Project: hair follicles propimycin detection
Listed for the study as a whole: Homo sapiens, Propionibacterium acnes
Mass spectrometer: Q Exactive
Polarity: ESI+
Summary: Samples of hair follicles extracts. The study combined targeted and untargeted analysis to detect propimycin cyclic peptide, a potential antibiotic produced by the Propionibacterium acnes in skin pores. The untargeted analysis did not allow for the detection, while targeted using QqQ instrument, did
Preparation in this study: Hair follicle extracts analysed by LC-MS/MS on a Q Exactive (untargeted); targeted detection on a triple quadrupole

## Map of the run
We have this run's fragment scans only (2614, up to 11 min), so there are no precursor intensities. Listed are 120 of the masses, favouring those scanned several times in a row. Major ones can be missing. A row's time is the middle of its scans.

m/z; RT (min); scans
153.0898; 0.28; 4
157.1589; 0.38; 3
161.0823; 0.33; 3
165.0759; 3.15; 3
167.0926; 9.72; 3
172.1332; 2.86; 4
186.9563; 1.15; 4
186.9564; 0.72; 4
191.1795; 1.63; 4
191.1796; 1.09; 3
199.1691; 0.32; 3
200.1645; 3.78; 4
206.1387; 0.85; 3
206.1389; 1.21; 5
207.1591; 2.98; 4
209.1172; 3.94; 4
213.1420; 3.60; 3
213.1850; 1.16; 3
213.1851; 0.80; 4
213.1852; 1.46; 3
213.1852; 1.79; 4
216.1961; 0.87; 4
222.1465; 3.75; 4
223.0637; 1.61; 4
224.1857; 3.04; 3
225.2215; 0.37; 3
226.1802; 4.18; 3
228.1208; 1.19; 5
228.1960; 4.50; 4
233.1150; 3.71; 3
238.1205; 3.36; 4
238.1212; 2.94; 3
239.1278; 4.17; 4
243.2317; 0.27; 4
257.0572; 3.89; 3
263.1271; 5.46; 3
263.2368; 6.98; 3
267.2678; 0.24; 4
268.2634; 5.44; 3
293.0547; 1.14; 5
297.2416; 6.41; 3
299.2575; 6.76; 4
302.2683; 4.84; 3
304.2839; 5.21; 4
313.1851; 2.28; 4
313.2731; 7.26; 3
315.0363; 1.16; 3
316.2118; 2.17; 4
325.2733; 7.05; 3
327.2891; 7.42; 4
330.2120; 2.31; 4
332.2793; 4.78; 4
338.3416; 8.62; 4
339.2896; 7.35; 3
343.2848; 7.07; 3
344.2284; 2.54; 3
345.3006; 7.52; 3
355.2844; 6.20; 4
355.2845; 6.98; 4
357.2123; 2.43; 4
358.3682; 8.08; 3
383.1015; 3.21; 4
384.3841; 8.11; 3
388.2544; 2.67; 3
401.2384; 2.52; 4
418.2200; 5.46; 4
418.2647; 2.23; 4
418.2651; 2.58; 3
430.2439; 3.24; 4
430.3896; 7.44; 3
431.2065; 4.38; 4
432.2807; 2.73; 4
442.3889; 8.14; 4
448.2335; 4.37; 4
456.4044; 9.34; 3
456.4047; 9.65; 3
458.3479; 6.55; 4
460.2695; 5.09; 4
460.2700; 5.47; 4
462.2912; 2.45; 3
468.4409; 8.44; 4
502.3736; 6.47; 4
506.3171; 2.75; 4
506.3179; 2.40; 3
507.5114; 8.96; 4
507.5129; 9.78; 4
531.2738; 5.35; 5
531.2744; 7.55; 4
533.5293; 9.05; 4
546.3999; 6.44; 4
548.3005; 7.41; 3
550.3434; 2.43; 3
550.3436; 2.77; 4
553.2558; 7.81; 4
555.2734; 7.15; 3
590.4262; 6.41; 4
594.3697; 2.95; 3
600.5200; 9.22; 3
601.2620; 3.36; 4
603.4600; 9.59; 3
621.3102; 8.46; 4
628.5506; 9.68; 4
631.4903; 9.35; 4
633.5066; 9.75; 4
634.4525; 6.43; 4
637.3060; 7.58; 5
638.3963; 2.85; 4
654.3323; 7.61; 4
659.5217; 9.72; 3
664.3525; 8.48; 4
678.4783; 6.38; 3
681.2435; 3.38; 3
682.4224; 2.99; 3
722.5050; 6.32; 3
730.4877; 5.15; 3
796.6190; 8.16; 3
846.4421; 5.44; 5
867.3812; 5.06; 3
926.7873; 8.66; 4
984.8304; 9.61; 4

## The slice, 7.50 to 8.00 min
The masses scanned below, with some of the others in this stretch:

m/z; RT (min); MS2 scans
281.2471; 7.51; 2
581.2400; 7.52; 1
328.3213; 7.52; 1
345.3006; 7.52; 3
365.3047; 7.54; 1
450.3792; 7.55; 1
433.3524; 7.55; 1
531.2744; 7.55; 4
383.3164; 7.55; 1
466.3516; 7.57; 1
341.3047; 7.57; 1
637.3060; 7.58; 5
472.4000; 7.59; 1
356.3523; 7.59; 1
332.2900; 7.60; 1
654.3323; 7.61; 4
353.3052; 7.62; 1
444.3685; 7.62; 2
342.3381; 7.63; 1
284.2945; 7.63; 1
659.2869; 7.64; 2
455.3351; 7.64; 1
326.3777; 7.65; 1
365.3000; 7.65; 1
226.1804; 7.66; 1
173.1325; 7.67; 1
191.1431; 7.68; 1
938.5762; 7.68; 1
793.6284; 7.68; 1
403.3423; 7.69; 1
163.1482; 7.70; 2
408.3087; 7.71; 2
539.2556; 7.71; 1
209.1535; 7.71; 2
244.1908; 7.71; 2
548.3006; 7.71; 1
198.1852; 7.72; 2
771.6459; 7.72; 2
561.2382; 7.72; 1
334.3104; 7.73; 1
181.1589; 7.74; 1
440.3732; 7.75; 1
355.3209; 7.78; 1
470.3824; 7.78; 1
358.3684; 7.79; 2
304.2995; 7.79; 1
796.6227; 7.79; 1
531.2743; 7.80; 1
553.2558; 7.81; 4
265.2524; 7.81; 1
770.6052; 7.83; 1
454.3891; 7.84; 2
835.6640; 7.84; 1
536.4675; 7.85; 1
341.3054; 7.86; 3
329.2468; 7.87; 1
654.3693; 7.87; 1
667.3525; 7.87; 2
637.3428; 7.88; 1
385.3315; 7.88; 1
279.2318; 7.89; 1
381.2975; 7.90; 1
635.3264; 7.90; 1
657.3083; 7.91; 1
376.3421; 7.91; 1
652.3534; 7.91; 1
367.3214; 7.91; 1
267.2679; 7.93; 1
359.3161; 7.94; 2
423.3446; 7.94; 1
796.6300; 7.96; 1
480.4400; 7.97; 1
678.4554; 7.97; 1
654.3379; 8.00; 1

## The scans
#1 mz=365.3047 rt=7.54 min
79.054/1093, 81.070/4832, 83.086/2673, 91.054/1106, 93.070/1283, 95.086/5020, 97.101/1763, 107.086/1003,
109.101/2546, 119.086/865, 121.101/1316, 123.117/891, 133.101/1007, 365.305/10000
Composition C23H41O3+; not identified further. (p = 1.00).
Assigned peaks: 365.305: C23H41O3+ (precursor); 133.101: C10H13+; 119.086: C9H11+; 109.101: C8H13+; 107.086: C8H11+; 97.101: C7H13+; 95.086: C7H11+; 93.070: C7H9+; 91.054: C7H7+; 83.086: C6H11+; 81.070: C6H9+; 79.054: C6H7+

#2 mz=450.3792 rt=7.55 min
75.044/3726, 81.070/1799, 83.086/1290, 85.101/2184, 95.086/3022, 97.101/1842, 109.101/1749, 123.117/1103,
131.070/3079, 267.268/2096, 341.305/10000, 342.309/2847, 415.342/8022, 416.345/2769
Ion C24H52NO6+, likely [M+NH4]+ of C24H48O6; structure open. (p = 0.98).
Assigned peaks: 415.342: C24H47O5+ (loss of H2O + NH3); 341.305: C21H41O3+; 131.070: C6H11O3+; 109.101: C8H13+; 97.101: C7H13+; 95.086: C7H11+; 85.101: C6H13+; 83.086: C6H11+; 81.070: C6H9+; 75.044: C3H7O2+
Ranked candidates for C24H48O6 [M+NH4]+: 3-(2,3-Dihydroxypropoxy)-2-hydroxypropyl stearate, CCCCCCCCCCCCCCCCCC(=O)OCC(O)COCC(O)CO: 0.49; CCCCCCCCCCCCCCCCCC(=O)OC(CO)COCC(O)CO: 0.09; CC(C)CCCCCCCCCCCCCCC(=O)OCC(O)COCC(O)CO: 0.07; [2-(2,3-dihydroxypropoxy)-3-hydroxypropyl] octadecanoate, CCCCCCCCCCCCCCCCCC(=O)OCC(CO)OCC(O)CO: 0.04; none of these: 0.31

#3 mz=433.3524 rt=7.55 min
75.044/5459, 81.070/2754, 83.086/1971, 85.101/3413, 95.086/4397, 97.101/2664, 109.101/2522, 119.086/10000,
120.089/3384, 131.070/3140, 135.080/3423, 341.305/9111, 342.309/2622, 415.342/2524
Comes out with scan 2, and together they fit one molecule, C24H48O6, as [M+NH4]+ there and [M+H]+ here. The ion is then C24H49O6+.
Assigned peaks: 415.342: C24H47O5+ (loss of H2O); 341.305: C21H41O3+ (loss of C3H8O3); 135.080: C9H11O+; 131.070: C6H11O3+; 119.086: C9H11+; 109.101: C8H13+; 97.101: C7H13+; 95.086: C7H11+; 85.101: C6H13+; 83.086: C6H11+; 81.070: C6H9+; 75.044: C3H7O2+
Ranked candidates for C24H48O6 [M+H]+: 3-(2,3-Dihydroxypropoxy)-2-hydroxypropyl stearate, CCCCCCCCCCCCCCCCCC(=O)OCC(O)COCC(O)CO: 0.53; CCCCCCCCCCCCCCCCCC(=O)OC(CO)COCC(O)CO: 0.07; CC(C)CCCCCCCCCCCCCCC(=O)OCC(O)COCC(O)CO: 0.05; none of these: 0.35

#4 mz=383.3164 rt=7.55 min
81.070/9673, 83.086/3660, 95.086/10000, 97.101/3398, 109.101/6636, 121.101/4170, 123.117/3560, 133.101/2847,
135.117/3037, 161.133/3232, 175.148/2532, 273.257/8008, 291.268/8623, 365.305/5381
Tentatively the lipid MG 20:2 (C23H42O4, [M+H]+). (p = 0.52).
Assigned peaks: 365.305: C23H41O3+ (loss of H2O); 291.268: C20H35O+ (loss of C3H8O3); 273.257: C20H33+; 175.148: C13H19+; 161.133: C12H17+; 135.117: C10H15+; 133.101: C10H13+; 109.101: C8H13+; 97.101: C7H13+; 95.086: C7H11+; 83.086: C6H11+; 81.070: C6H9+

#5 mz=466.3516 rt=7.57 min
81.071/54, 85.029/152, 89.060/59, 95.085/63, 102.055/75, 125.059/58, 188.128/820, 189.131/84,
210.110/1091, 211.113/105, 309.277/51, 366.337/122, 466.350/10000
Ion C25H49NNaO5+, likely [M+Na]+ of C25H49NO5; structure open. (p = 0.97).
Assigned peaks: 466.350: C25H49NNaO5+ (precursor); 366.337: C23H44NO2+; 210.110: C9H17NNaO3+; 188.128: C9H18NO3+; 125.059: C7H9O2+; 102.055: C4H8NO2+; 95.085: C7H11+; 85.029: C4H5O2+; 81.071: C6H9+
Ranked candidates for C25H49NO5 [M+Na]+: CCCCCCCCCCCCCCCC(=O)OCC(C)(C)C(O)C(=O)NCCCO: 0.38; (2-acetamido-3,3-diethoxypropyl) hexadecanoate, CCCCCCCCCCCCCCCC(=O)OCC(NC(C)=O)C(OCC)OCC: 0.04; CCCCCCCCCCCCCCCC(=O)OCCCNC(=O)C(O)C(C)(C)CO (in silico): 0.03; CCCCCCCCCCCCCCCC(=O)OCC(CO)OC(=O)CCCN(C)C: 0.03; none of these: 0.52

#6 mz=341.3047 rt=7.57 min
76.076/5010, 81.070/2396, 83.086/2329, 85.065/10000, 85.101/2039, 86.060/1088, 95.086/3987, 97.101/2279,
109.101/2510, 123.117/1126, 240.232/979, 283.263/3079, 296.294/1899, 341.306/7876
Composition C21H41O3+; not identified further. (p = 0.99).
Assigned peaks: 341.306: C21H41O3+ (precursor); 283.263: C18H35O2+ (loss of C3H6O); 109.101: C8H13+; 97.101: C7H13+; 95.086: C7H11+; 85.101: C6H13+; 85.065: C5H9O+; 83.086: C6H11+; 81.070: C6H9+

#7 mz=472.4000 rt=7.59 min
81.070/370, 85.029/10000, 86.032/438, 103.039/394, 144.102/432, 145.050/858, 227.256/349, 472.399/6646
Fragments are those of a acylcarnitine. Mass fits CAR 20:0;O, C27H53NO5, as [M+H]+.
Assigned peaks: 472.399: C27H54NO5+ (precursor); 145.050: C6H9O4+; 144.102: C7H14NO2+; 85.029: C4H5O2+

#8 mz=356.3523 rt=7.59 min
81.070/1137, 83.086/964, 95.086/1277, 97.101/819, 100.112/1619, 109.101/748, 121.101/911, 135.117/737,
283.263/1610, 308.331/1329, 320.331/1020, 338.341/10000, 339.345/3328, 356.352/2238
Ion C22H46NO2+, likely [M+H]+ of C22H45NO2; structure open. (p = 0.93).
Assigned peaks: 356.352: C22H46NO2+ (precursor); 338.341: C22H44NO+ (loss of H2O); 320.331: C22H42N+ (loss of 2 H2O); 308.331: C21H42N+ (loss of CH4O2); 283.263: C18H35O2+ (loss of C4H11N); 135.117: C10H15+; 109.101: C8H13+; 100.112: C6H14N+; 97.101: C7H13+; 95.086: C7H11+; 83.086: C6H11+; 81.070: C6H9+

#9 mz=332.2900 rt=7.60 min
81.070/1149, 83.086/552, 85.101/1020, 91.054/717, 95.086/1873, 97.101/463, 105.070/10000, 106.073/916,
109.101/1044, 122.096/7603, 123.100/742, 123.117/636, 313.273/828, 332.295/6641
By mass alone: 122.096 C8H12N+, 109.101 C8H13+, 105.070 C8H9+, 95.086 C7H11+, 91.054 C7H7+, 85.101 C6H13+, 83.086 C6H11+, 81.070 C6H9+. Formula candidates: C17H38N3O3+ 0.28. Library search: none.

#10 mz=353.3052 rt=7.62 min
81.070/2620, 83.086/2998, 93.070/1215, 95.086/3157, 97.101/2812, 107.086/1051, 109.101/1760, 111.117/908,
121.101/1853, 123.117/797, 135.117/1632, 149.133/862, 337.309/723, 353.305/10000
Composition C22H41O3+; not identified further. (p = 0.99). Class: Glycerolipids.
Assigned peaks: 353.305: C22H41O3+ (precursor); 149.133: C11H17+; 135.117: C10H15+; 111.117: C8H15+; 109.101: C8H13+; 107.086: C8H11+; 97.101: C7H13+; 95.086: C7H11+; 93.070: C7H9+; 83.086: C6H11+; 81.070: C6H9+

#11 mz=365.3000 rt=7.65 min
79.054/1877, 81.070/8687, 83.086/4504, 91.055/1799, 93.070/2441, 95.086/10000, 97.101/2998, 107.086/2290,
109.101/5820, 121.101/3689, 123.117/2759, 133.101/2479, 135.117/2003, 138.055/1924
By mass alone: 138.055 C7H8NO2+, 135.117 C10H15+, 133.101 C10H13+, 109.101 C8H13+, 107.086 C8H11+, 97.101 C7H13+, 95.086 C7H11+, 93.070 C7H9+, 83.086 C6H11+, 81.070 C6H9+, 79.054 C6H7+. Formula candidates: C18H41N2O5+ 0.18. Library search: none.

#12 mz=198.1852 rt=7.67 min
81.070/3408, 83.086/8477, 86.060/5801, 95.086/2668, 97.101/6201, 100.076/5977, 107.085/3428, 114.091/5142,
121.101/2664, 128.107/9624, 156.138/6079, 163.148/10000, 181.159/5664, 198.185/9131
Composition C12H24NO+; not identified further. Possibly formed in the source. (p = 1.00).
Assigned peaks: 198.185: C12H24NO+ (precursor); 181.159: C12H21O+ (loss of NH3); 163.148: C12H19+ (loss of H2O + NH3); 156.138: C9H18NO+ (loss of C3H6); 128.107: C7H14NO+ (loss of C5H10); 114.091: C6H12NO+ (loss of C6H12); 107.085: C8H11+; 100.076: C5H10NO+ (loss of C7H14); 97.101: C7H13+; 95.086: C7H11+; 86.060: C4H8NO+; 83.086: C6H11+; 81.070: C6H9+

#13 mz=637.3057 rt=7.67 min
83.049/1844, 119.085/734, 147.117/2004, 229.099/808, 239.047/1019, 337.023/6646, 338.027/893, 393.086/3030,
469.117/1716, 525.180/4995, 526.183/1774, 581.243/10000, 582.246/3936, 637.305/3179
Tentative composition C33H51O8P2+. (p = 0.58).
Assigned peaks: 637.305: C33H51O8P2+ (precursor); 581.243: C29H43O8P2+ (loss of C4H8); 525.180: C25H35O8P2+; 469.117: C21H27O8P2+; 393.086: C15H23O8P2+; 337.023: C11H15O8P2+; 239.047: C11H12O4P+; 229.099: C11H18O3P+; 147.117: C11H15+; 119.085: C9H11+; 83.049: C5H7O+
Ranked candidates for C33H50O8P2 [M+H]+: CC(C)(C)c1ccc(OP2(=O)OCC3(CO2)COP(=O)(Oc2ccc(C(C)(C)C)cc2C(C)(C)C)OC3)c(C(C)(C)C)c1: 0.47; none of these: 0.53

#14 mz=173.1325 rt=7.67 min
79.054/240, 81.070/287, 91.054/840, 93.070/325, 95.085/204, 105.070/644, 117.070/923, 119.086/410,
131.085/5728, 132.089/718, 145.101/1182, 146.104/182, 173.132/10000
Composition C13H17+; not identified further. (p = 0.99).
Assigned peaks: 173.132: C13H17+ (precursor); 145.101: C11H13+ (loss of C2H4); 131.085: C10H11+ (loss of C3H6); 119.086: C9H11+ (loss of C4H6); 117.070: C9H9+ (loss of C4H8); 105.070: C8H9+ (loss of C5H8); 93.070: C7H9+ (loss of C6H8); 91.054: C7H7+ (loss of C6H10); 81.070: C6H9+ (loss of C7H8); 79.054: C6H7+ (loss of C7H10)

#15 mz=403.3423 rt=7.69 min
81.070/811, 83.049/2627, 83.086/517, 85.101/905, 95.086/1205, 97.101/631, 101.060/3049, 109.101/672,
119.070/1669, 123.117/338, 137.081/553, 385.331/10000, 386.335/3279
Ion C23H47O5+, likely [M+H]+ of C23H46O5; structure open. (p = 1.00).
Assigned peaks: 385.331: C23H45O4+ (loss of H2O); 137.081: C5H13O4+; 119.070: C5H11O3+; 109.101: C8H13+; 101.060: C5H9O2+; 97.101: C7H13+; 95.086: C7H11+; 85.101: C6H13+; 83.086: C6H11+; 83.049: C5H7O+; 81.070: C6H9+

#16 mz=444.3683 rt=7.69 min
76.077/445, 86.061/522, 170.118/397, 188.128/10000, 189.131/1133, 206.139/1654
Comes out with scan 5, and the two masses fit one molecule, C25H49NO5, as [M+Na]+ there and [M+H]+ here. So this ion is probably C25H50NO5+.
Assigned peaks: 206.139: C9H20NO4+; 188.128: C9H18NO3+
Ranked candidates for C25H49NO5 [M+H]+: CCCCCCCCCCCCCCCC(=O)OCCCNC(=O)C(O)C(C)(C)CO (in silico): 0.21; CCCCCCCCCCCCCCCC(=O)OCC(C)(C)C(O)C(=O)NCCCO: 0.06; none of these: 0.73

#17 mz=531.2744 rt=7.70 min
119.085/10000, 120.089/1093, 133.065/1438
By mass alone: 119.085 C9H11+. Formula candidates: C25H43N2O8S+ 0.13. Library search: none.

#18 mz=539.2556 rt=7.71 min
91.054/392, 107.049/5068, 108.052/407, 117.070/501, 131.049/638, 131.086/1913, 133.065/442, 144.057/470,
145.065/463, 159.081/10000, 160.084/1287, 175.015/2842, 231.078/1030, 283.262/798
By mass alone: 131.086 C10H11+, 117.070 C9H9+, 107.049 C7H7O+. Formula candidates: C23H44N2O8PS+ 0.11. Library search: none.

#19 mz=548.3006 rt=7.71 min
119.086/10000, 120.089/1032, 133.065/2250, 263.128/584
By mass alone: 119.086 C9H11+. No formula scored well. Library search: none.

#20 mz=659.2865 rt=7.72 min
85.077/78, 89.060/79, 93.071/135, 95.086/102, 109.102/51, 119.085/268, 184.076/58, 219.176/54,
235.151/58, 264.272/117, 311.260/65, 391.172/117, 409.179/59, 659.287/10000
Tentatively CC(C)(C)c1ccc(OP2(=O)OCC3(CO2)COP(=O)(Oc2ccc(C(C)(C)C)cc2C(C)(C)C)OC3)c(C(C)(C)C)c1 (C33H50O8P2, [M+Na]+). This ion alone may not settle the call. (p = 0.60).
Assigned peaks: 659.287: C33H50NaO8P2+ (precursor); 119.085: C9H11+; 109.102: C8H13+; 95.086: C7H11+; 93.071: C7H9+

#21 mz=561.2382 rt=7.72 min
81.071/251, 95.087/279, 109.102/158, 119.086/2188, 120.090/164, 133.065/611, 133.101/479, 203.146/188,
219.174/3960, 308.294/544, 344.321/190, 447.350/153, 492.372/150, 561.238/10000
By mass alone: 133.101 C10H13+, 119.086 C9H11+. No formula scored well. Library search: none.

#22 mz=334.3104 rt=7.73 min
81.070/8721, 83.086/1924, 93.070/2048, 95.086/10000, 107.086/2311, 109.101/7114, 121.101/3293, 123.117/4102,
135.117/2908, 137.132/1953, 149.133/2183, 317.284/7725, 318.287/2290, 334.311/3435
Tentative composition C22H40NO+. (p = 0.80).
Assigned peaks: 334.311: C22H40NO+ (precursor); 317.284: C22H37O+ (loss of NH3); 149.133: C11H17+; 137.132: C10H17+; 135.117: C10H15+; 109.101: C8H13+; 107.086: C8H11+; 95.086: C7H11+; 93.070: C7H9+; 83.086: C6H11+; 81.070: C6H9+

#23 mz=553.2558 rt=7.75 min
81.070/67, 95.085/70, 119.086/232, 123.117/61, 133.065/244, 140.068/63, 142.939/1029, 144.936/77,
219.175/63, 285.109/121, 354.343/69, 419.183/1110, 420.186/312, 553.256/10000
By mass alone: 119.086 C9H11+, 95.085 C7H11+, 81.070 C6H9+. No formula scored well. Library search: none.

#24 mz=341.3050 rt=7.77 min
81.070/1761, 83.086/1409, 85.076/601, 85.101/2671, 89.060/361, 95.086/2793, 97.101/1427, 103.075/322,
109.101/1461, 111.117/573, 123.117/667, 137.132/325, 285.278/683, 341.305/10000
Likely the lipid MG 18:0 (C21H42O4, [M+H-H2O]+). (p = 0.88).
Assigned peaks: 341.305: C21H41O3+ (precursor); 285.278: C18H37O2+ (loss of C3H4O); 137.132: C10H17+; 111.117: C8H15+; 109.101: C8H13+; 103.075: C5H11O2+; 97.101: C7H13+; 95.086: C7H11+; 85.101: C6H13+; 83.086: C6H11+; 81.070: C6H9+

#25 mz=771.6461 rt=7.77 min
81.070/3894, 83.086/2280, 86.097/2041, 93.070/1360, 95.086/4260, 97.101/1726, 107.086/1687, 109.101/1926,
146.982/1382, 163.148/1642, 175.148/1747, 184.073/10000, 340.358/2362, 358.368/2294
By mass alone: 163.148 C12H19+, 109.101 C8H13+, 107.086 C8H11+, 97.101 C7H13+, 95.086 C7H11+, 93.070 C7H9+, 86.097 C5H12N+, 83.086 C6H11+, 81.070 C6H9+. No formula scored well. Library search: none.

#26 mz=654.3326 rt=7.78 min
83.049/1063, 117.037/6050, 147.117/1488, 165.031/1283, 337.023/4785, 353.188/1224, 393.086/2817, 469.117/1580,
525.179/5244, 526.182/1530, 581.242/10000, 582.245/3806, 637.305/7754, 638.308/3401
Elutes with scan 20, and the two masses fit one molecule, C33H50O8P2, as [M+Na]+ there and [M+NH4]+ here. Tentatively CC(C)(C)c1ccc(OP2(=O)OCC3(CO2)COP(=O)(Oc2ccc(C(C)(C)C)cc2C(C)(C)C)OC3)c(C(C)(C)C)c1 (C33H50O8P2, [M+NH4]+). (p = 0.61).
Assigned peaks: 637.305: C33H51O8P2+ (loss of NH3); 581.242: C29H43O8P2+ (loss of C4H11N); 525.179: C25H35O8P2+; 469.117: C21H27O8P2+; 393.086: C15H23O8P2+; 353.188: C19H30O4P+; 337.023: C11H15O8P2+; 165.031: C5H10O4P+; 147.117: C11H15+; 83.049: C5H7O+
Ranked candidates for C33H50O8P2 [M+NH4]+: CC(C)(C)c1ccc(OP2(=O)OCC3(CO2)COP(=O)(Oc2ccc(C(C)(C)C)cc2C(C)(C)C)OC3)c(C(C)(C)C)c1: 0.61; none of these: 0.39

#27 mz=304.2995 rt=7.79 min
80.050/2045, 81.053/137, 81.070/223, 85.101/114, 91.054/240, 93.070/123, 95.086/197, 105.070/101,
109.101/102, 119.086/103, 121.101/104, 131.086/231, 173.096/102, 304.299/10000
[M]+ of C21H38N; probably Cetylpyridinium, CCCCCCCCCCCCCCCC[n+]1ccccc1 or a near isomer. (p = 0.88).
Assigned peaks: 304.299: C21H38N+ (precursor); 131.086: C10H11+; 119.086: C9H11+; 109.101: C8H13+; 105.070: C8H9+; 95.086: C7H11+; 93.070: C7H9+; 91.054: C7H7+; 85.101: C6H13+; 81.070: C6H9+; 80.050: C5H6N+

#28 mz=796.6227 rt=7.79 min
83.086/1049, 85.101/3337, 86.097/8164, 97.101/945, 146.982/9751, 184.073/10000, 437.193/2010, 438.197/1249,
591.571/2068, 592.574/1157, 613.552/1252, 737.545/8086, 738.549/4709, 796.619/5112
Tentative composition C44H88NNaO7P+. (p = 0.85).
Assigned peaks: 796.619: C44H88NNaO7P+ (precursor); 737.545: C41H79NaO7P+ (loss of C3H9N); 613.552: C39H74NaO3+; 146.982: C2H5NaO4P+; 97.101: C7H13+; 86.097: C5H12N+; 85.101: C6H13+; 83.086: C6H11+

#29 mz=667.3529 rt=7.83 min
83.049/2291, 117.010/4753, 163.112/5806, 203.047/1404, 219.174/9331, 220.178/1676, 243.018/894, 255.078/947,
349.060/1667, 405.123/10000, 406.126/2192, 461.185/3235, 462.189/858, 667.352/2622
By mass alone: 163.112 C11H15O+, 83.049 C5H7O+. No formula scored well. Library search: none.

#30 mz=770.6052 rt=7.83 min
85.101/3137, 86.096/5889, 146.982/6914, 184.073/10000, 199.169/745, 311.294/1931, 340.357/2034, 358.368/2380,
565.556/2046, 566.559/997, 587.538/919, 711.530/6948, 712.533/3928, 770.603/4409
Tentative composition C42H86NNaO7P+. This ion alone may not settle the call. (p = 0.84).
Assigned peaks: 770.603: C42H86NNaO7P+ (precursor); 711.530: C39H77NaO7P+ (loss of C3H9N); 565.556: C37H73O3+; 358.368: C22H48NO2+; 340.357: C22H46NO+; 311.294: C20H39O2+; 199.169: C12H23O2+; 146.982: C2H5NaO4P+; 86.096: C5H12N+; 85.101: C6H13+

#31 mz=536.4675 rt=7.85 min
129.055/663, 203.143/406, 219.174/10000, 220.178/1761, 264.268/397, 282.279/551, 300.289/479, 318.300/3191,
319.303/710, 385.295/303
Tentative composition C33H62NO4+. (p = 0.73).
Assigned peaks: 318.300: C18H40NO3+; 300.289: C18H38NO2+; 282.279: C18H36NO+; 219.174: C15H23O+; 203.143: C14H19O+; 129.055: C6H9O3+

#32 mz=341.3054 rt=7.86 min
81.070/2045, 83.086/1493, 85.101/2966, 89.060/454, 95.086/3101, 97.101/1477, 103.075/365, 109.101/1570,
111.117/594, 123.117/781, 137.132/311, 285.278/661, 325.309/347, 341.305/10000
Likely the lipid MG 18:0 (C21H42O4, [M+H-H2O]+). (p = 0.88).
Assigned peaks: 341.305: C21H41O3+ (precursor); 285.278: C18H37O2+ (loss of C3H4O); 137.132: C10H17+; 111.117: C8H15+; 109.101: C8H13+; 103.075: C5H11O2+; 97.101: C7H13+; 95.086: C7H11+; 85.101: C6H13+; 83.086: C6H11+; 81.070: C6H9+

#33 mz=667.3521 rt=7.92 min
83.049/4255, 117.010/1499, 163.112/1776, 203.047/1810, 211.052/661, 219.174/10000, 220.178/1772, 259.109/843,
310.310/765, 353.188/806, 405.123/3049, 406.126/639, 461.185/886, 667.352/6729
By mass alone: 163.112 C11H15O+, 83.049 C5H7O+. No formula scored well. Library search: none.

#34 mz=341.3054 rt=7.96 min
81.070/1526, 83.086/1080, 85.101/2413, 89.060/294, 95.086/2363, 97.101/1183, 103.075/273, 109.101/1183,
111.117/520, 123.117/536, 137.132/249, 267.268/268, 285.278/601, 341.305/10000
Tentatively the lipid MG 18:0 (C21H42O4, [M+H-H2O]+). (p = 0.51).
Assigned peaks: 341.305: C21H41O3+ (precursor); 285.278: C18H37O2+ (loss of C3H4O); 267.268: C18H35O+ (loss of C3H6O2); 137.132: C10H17+; 111.117: C8H15+; 109.101: C8H13+; 103.075: C5H11O2+; 97.101: C7H13+; 95.086: C7H11+; 85.101: C6H13+; 83.086: C6H11+; 81.070: C6H9+

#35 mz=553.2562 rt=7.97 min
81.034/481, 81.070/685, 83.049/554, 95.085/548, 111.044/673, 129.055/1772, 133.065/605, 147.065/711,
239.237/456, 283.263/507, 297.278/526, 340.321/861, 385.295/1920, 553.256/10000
By mass alone: 111.044 C6H7O2+, 95.085 C7H11+, 83.049 C5H7O+, 81.070 C6H9+, 81.034 C5H5O+. No formula scored well. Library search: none.

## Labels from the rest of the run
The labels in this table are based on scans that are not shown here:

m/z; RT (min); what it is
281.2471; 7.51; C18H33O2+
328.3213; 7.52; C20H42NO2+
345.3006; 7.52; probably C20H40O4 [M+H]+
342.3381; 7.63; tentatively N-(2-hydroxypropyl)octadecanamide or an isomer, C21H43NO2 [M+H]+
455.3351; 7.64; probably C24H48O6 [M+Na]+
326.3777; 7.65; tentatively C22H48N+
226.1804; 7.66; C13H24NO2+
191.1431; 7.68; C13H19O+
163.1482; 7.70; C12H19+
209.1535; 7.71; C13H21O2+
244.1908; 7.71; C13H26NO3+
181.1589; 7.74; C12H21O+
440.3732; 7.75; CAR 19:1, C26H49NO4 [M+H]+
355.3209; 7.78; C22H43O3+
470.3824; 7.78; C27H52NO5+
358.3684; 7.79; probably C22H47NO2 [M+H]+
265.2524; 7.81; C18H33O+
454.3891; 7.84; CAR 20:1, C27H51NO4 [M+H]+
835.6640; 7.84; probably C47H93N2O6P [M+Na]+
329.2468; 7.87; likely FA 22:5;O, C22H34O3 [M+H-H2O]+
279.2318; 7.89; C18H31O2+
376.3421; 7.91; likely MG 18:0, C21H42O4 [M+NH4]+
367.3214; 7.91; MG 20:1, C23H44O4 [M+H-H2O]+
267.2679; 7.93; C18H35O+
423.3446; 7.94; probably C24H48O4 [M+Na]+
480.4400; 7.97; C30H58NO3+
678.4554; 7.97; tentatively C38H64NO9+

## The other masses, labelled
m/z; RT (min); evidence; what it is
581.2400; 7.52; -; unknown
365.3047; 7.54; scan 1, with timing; probably [M+H-H2O]+ of the molecule that gives 383.3164 (tentatively MG 20:2)
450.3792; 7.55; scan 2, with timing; probably [M+NH4]+ of the molecule that gives 433.3524 (C24H48O6)
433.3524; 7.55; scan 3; probably C24H48O6 [M+H]+
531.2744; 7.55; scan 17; unknown
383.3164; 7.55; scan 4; tentatively MG 20:2, C23H42O4 [M+H]+
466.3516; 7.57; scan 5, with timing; probably [M+Na]+ of the molecule that gives 444.3685 (C25H49NO5)
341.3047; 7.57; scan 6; C21H41O3+
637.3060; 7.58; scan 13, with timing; probably [M+H]+ of the molecule that gives 654.3323 (C33H50O8P2), usually a lab contaminant
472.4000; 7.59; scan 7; CAR 20:0;O, C27H53NO5 [M+H]+
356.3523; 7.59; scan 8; probably C22H45NO2 [M+H]+
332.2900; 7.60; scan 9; unknown
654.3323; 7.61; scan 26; tentatively CC(C)(C)c1ccc(OP2(=O)OCC3(CO2)COP(=O)(Oc2ccc(C(C)(C)C)cc2C(C)(C)C)OC3)c(C(C)(C)C)c1, C33H50O8P2 [M+NH4]+, usually a lab contaminant
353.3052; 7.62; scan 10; C22H41O3+
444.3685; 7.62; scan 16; probably C25H49NO5 [M+H]+
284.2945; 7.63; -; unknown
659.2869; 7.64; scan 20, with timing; probably [M+Na]+ of the molecule that gives 654.3323 (C33H50O8P2), usually a lab contaminant
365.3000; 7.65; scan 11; unknown
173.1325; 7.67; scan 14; C13H17+
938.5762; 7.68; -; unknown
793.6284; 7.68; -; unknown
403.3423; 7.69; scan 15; probably C23H46O5 [M+H]+
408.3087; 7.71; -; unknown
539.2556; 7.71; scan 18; unknown
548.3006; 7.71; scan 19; unknown
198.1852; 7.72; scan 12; C12H24NO+
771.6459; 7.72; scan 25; unknown
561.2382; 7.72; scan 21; unknown
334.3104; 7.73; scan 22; tentatively C22H40NO+
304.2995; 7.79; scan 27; likely Cetylpyridinium or an isomer, C21H38N [M]+, usually a lab contaminant
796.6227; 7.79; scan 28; tentatively C44H88NNaO7P+
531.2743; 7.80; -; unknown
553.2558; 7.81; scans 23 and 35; unknown
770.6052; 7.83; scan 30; tentatively C42H86NNaO7P+
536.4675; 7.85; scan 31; tentatively C33H62NO4+
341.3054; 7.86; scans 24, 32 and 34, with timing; probably [M+H-H2O]+ of the molecule that gives 376.3421 (likely MG 18:0)
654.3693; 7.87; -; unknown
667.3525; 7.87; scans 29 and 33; unknown
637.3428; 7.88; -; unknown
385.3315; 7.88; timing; probably [M+H]+ of the molecule that gives 367.3214 (MG 20:1)
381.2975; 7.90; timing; probably [M+Na]+ of the molecule that gives 376.3421 (likely MG 18:0)
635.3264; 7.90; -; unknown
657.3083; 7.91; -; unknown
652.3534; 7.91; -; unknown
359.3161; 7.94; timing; probably [M+H]+ of the molecule that gives 376.3421 (likely MG 18:0)
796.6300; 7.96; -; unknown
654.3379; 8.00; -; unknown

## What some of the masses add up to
- At 7.55 min, 2 masses probably come from one molecule, C24H48O6: 433.3524 [M+H]+ and 450.3792 [M+NH4]+.
- At 7.55 min, 2 masses probably come from one molecule, tentatively MG 20:2 (C23H42O4): 383.3164 [M+H]+ and 365.3047 [M+H-H2O]+.
- At 7.61 min, 3 masses probably come from one molecule, tentatively CC(C)(C)c1ccc(OP2(=O)OCC3(CO2)COP(=O)(Oc2ccc(C(C)(C)C)cc2C(C)(C)C)OC3)c(C(C)(C)C)c1 (C33H50O8P2), usually a lab contaminant: 654.3323 [M+NH4]+, 637.3060 [M+H]+ and 659.2869 [M+Na]+.
- At 7.62 min, 2 masses probably come from one molecule, C25H49NO5: 444.3685 [M+H]+ and 466.3516 [M+Na]+.
- At 7.91 min, 4 masses probably come from one molecule, likely MG 18:0 (C21H42O4): 376.3421 [M+NH4]+, 359.3161 [M+H]+, 381.2975 [M+Na]+ and 341.3054 [M+H-H2O]+.
- At 7.91 min, 2 masses probably come from one molecule, MG 20:1 (C23H44O4): 367.3214 [M+H-H2O]+ and 385.3315 [M+H]+.